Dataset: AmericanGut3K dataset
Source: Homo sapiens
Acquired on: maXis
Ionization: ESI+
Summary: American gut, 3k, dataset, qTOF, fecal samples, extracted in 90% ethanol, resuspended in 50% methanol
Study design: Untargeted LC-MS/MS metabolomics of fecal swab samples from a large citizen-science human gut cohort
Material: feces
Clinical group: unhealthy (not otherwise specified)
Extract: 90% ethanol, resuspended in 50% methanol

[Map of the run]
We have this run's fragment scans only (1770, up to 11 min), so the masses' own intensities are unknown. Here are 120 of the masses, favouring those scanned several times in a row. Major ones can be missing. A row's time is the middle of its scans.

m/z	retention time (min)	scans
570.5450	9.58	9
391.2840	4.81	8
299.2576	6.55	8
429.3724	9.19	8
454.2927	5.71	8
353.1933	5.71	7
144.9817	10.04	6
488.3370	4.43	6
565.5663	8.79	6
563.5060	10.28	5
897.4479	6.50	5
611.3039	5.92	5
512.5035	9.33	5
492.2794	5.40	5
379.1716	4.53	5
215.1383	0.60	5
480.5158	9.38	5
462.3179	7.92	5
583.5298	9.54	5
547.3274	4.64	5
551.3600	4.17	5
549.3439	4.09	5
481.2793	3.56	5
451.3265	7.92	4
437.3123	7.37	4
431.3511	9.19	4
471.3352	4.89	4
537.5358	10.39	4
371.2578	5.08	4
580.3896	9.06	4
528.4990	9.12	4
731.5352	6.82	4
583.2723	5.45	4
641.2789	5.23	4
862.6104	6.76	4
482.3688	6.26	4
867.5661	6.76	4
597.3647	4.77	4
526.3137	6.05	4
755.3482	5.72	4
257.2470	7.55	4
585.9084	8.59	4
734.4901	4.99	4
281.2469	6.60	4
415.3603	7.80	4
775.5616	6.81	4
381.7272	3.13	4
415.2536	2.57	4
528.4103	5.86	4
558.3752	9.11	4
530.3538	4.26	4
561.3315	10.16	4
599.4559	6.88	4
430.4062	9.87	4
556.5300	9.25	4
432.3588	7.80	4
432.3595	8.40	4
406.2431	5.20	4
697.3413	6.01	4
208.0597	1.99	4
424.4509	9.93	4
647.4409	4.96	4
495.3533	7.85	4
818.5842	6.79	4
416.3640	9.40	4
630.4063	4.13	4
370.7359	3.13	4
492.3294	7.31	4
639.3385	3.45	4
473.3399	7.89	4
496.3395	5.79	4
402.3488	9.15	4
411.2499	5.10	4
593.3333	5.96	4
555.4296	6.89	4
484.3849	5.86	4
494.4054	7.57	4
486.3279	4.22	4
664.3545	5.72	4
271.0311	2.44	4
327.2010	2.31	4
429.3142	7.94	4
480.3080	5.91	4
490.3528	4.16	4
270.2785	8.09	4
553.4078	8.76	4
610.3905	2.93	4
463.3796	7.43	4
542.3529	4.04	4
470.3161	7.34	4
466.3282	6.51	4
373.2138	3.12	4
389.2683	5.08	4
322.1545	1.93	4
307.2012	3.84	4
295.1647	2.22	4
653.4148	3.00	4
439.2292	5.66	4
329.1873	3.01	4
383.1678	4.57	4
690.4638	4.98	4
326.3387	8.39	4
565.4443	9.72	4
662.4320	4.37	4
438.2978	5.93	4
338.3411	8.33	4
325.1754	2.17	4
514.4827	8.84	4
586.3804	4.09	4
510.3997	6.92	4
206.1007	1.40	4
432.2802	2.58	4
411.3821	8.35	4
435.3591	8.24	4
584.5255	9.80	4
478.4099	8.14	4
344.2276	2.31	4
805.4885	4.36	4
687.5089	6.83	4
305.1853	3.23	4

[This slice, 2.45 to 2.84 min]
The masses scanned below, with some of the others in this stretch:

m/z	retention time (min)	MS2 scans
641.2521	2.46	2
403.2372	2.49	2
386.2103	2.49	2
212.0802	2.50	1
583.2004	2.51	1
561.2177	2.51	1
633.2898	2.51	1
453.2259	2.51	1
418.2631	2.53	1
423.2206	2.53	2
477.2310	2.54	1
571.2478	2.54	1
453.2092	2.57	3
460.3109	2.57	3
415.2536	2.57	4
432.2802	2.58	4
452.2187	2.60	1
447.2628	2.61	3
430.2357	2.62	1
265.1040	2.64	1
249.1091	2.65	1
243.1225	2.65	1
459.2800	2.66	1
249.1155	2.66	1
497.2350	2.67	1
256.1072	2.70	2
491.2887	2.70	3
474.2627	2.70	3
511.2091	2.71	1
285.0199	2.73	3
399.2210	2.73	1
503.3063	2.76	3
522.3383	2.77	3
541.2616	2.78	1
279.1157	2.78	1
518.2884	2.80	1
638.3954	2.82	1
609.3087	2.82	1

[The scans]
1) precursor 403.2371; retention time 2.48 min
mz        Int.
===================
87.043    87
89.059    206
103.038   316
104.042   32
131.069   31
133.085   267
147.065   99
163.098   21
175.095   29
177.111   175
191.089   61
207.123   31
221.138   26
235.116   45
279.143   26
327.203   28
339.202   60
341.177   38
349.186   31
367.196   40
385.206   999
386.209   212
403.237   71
Likely magnesium adduct ion: MgC14H36N4O6Na+. (p = 0.73)

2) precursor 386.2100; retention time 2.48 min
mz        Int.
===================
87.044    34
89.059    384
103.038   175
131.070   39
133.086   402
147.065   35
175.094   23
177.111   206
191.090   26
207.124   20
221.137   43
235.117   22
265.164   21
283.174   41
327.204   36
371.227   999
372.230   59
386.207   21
Likely magnesium adduct ion: MgC13H34N2O9+. (p = 0.74)

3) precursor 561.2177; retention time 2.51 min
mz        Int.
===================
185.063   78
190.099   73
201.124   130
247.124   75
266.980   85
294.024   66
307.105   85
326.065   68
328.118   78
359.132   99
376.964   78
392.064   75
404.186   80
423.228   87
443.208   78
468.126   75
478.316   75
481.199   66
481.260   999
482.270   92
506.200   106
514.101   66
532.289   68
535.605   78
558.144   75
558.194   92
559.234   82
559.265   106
Precursor loses SO3 to 481.260.

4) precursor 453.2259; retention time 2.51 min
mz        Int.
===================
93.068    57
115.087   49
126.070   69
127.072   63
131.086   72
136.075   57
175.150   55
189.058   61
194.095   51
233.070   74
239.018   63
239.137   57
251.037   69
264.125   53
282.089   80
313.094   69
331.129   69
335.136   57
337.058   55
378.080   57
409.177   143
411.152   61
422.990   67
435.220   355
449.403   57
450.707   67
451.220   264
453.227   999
By mass alone: 115.087 C5H11N2O+.

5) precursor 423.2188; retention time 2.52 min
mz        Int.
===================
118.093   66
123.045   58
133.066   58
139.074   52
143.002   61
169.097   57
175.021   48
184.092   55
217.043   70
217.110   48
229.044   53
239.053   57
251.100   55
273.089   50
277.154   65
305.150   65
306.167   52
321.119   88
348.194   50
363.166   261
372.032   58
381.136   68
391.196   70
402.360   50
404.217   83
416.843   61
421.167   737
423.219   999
Tentative composition C26H32ClN2O+. This scan alone may not settle the call.

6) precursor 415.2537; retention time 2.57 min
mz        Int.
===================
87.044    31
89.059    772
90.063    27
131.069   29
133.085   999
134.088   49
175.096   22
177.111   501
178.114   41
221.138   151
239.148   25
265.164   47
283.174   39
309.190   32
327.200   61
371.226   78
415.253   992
[M+H]+, C18H38O10, OCCOCCOCCOCCOCCOCCOCCOCCOCCO, Nonaethylene glycol [level 2]

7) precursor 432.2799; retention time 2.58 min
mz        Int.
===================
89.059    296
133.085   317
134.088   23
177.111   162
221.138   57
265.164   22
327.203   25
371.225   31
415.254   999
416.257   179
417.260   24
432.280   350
Appears at about the same time as scan 6, and the two masses fit one molecule, C18H38O10, as [M+H]+ there and [M+NH4]+ here. Precursor loses NH3 to 415.254. Likely Nonaethylene glycol, OCCOCCOCCOCCOCCOCCOCCOCCOCCO (C18H38O10, [M+NH4]+). (p = 0.87).
Structure candidates for C18H38O10 [M+NH4]+, most likely first:
  Nonaethylene glycol, OCCOCCOCCOCCOCCOCCOCCOCCOCCO: 0.87
  something else: 0.13

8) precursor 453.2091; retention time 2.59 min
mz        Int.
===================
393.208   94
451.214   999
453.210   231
Comes out with scan 6, and together they fit one molecule, C18H38O10, as [M+H]+ there and [M+K]+ here. That would make the ion C18H38KO10+.

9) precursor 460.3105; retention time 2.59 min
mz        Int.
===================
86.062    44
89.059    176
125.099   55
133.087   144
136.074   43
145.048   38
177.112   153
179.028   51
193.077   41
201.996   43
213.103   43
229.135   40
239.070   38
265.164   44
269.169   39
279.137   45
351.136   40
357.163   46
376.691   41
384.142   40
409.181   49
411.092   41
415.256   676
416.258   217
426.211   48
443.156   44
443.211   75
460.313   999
Tentative composition C20H46NO10+. This scan alone may not settle the call.

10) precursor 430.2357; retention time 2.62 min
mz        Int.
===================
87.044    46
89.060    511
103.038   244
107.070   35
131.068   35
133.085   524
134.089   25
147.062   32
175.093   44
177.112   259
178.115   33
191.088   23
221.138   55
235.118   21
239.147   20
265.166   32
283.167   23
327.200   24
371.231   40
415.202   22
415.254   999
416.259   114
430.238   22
By mass alone: 103.038 C4H7O3+, 89.060 C4H9O2+. Often a marker: 89.060 (polyethylene glycol unit); isomers are possible.

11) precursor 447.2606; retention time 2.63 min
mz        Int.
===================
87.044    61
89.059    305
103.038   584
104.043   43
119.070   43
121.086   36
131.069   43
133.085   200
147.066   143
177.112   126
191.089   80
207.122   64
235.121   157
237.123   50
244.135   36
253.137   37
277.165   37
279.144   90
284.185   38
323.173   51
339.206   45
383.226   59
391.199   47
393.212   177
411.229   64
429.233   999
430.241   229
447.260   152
By mass alone: 103.038 C4H7O3+, 89.059 C4H9O2+, 87.044 C4H7O2+. Often a marker: 89.059 (polyethylene glycol unit); isomers are possible.

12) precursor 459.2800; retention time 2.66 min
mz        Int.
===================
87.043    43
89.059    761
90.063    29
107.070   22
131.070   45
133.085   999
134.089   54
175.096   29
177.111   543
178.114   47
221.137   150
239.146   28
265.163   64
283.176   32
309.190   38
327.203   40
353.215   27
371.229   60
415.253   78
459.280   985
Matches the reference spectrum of decaethylene glycol. Formula C20H42O11, ion [M+H]+, structure OCCOCCOCCOCCOCCOCCOCCOCCOCCOCCO.

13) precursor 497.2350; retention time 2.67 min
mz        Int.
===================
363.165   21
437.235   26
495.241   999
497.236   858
Elutes with scan 12, and together they fit one molecule, C20H42O11, as [M+H]+ there and [M+K]+ here. The ion is then C20H42KO11+.

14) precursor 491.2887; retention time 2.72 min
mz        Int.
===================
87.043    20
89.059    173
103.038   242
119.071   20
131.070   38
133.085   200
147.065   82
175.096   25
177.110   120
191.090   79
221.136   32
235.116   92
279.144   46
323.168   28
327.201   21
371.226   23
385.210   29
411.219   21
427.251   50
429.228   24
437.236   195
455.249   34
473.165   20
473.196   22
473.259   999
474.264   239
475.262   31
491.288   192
Tentative composition C28H44O5P+. The call may need more than this one scan.

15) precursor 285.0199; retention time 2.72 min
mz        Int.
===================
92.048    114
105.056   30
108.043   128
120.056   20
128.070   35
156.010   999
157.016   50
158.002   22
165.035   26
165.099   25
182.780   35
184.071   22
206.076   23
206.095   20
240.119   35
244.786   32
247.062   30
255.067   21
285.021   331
Likely Sulfachloropyridazine, Nc1ccc(S(=O)(=O)Nc2ccc(Cl)nn2)cc1 (C10H9ClN4O2S, [M+H]+). (p = 0.87). Likely class: Benzene and substituted derivatives.
Structure candidates for C10H9ClN4O2S [M+H]+, most likely first:
  Sulfachloropyridazine, Nc1ccc(S(=O)(=O)Nc2ccc(Cl)nn2)cc1: 0.87
  Sulfaclozine, Nc1ccc(S(=O)(=O)Nc2cncc(Cl)n2)cc1: 0.04
  something else: 0.09

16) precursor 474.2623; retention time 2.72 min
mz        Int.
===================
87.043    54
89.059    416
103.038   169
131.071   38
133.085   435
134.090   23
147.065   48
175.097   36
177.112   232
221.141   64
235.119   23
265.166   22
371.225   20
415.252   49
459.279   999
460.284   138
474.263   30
By mass alone: 103.038 C4H7O3+, 89.059 C4H9O2+, 87.043 C4H7O2+. Often a marker: 89.059 (polyethylene glycol unit); isomers are possible.

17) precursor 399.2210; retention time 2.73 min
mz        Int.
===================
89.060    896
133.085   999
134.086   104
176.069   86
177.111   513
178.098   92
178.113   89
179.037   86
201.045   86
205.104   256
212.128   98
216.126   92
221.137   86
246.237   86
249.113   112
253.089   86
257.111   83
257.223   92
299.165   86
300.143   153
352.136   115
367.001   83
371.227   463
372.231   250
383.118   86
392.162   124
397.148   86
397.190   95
Precursor loses CO to 371.227. C17H35O10+; most likely C17H34O10 as [M+H]+. No structure assigned. (p = 0.75).
Structure candidates for C17H34O10 [M+H]+, most likely first:
  O=C(O)CCOCCOCCOCCOCCOCCOCCOCCO: 0.48
  COC(=O)COCCOCCOCCOCCOCCOCCOCCO: 0.04
  something else: 0.48

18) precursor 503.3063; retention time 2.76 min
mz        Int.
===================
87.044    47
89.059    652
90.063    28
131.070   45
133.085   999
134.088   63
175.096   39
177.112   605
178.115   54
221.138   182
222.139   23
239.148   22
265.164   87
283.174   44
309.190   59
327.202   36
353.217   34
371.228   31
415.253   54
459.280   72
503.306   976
Putatively undecaethylene glycol (C22H46O12, [M+H]+): C(COCCOCCOCCO)OCCOCCOCCOCCOCCOCCOCCO

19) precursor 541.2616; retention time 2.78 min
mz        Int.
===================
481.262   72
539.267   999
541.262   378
Elutes with scan 18, and together they fit one molecule, C22H46O12, as [M+H]+ there and [M+K]+ here. So this ion is probably C22H46KO12+.

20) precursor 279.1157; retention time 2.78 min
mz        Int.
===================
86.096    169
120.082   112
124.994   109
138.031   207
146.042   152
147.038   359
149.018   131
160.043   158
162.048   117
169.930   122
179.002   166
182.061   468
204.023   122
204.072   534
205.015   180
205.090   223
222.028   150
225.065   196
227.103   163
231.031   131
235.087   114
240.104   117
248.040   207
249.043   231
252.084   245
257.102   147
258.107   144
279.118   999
By mass alone: 86.096 C5H12N+. Often a marker: 86.096 (leucine or isoleucine immonium); isomers are possible.

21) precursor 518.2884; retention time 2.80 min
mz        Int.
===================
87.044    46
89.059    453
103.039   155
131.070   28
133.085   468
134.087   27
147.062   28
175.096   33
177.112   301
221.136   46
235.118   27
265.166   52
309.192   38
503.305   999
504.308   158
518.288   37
By mass alone: 103.039 C4H7O3+, 89.059 C4H9O2+. Often a marker: 89.059 (polyethylene glycol unit); isomers are possible.

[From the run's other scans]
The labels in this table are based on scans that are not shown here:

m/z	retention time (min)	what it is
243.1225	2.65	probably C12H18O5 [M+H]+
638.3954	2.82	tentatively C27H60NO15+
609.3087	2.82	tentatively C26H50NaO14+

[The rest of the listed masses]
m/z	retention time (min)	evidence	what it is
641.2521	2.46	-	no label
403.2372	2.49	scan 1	probably a magnesium adduct ion
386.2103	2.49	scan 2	probably a magnesium adduct ion
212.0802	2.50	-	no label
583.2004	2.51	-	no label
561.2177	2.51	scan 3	no label
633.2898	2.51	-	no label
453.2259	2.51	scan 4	no label
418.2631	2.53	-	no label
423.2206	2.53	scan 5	tentatively C26H32ClN2O+
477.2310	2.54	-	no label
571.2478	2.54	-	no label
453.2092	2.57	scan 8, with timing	probably [M+K]+ of the molecule that gives 415.2536 (putatively Nonaethylene glycol), usually a lab contaminant
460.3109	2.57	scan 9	tentatively C20H46NO10+
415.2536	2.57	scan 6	putatively Nonaethylene glycol, C18H38O10 [M+H]+, usually a lab contaminant
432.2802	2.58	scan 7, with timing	probably [M+NH4]+ of the molecule that gives 415.2536 (putatively Nonaethylene glycol), usually a lab contaminant
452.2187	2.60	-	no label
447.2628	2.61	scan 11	no label
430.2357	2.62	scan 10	no label
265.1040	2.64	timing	probably [M+Na]+ of the molecule that gives 243.1225 (C12H18O5)
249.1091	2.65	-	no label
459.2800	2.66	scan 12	putatively decaethylene glycol, C20H42O11 [M+H]+, usually a lab contaminant
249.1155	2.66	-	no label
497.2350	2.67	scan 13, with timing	probably [M+K]+ of the molecule that gives 459.2800 (putatively decaethylene glycol), usually a lab contaminant
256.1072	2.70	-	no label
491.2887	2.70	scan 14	tentatively C28H44O5P+
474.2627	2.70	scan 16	no label
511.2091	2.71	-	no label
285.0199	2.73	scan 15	likely Sulfachloropyridazine, C10H9ClN4O2S [M+H]+, often an added standard
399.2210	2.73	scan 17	probably C17H34O10 [M+H]+
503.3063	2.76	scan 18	putatively undecaethylene glycol, C22H46O12 [M+H]+, usually a lab contaminant
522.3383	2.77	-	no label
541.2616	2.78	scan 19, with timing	probably [M+K]+ of the molecule that gives 503.3063 (putatively undecaethylene glycol), usually a lab contaminant
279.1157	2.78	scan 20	no label
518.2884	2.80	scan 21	no label

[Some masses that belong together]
- At 2.57 min, 3 masses probably come from one molecule, putatively Nonaethylene glycol (C18H38O10), usually a lab contaminant: 415.2536 [M+H]+, 432.2802 [M+NH4]+ and 453.2092 [M+K]+.
- At 2.65 min, 2 masses probably come from one molecule, C12H18O5: 243.1225 [M+H]+ and 265.1040 [M+Na]+.
- At 2.66 min, 2 masses probably come from one molecule, putatively decaethylene glycol (C20H42O11), usually a lab contaminant: 459.2800 [M+H]+ and 497.2350 [M+K]+.
- At 2.76 min, 2 masses probably come from one molecule, putatively undecaethylene glycol (C22H46O12), usually a lab contaminant: 503.3063 [M+H]+ and 541.2616 [M+K]+.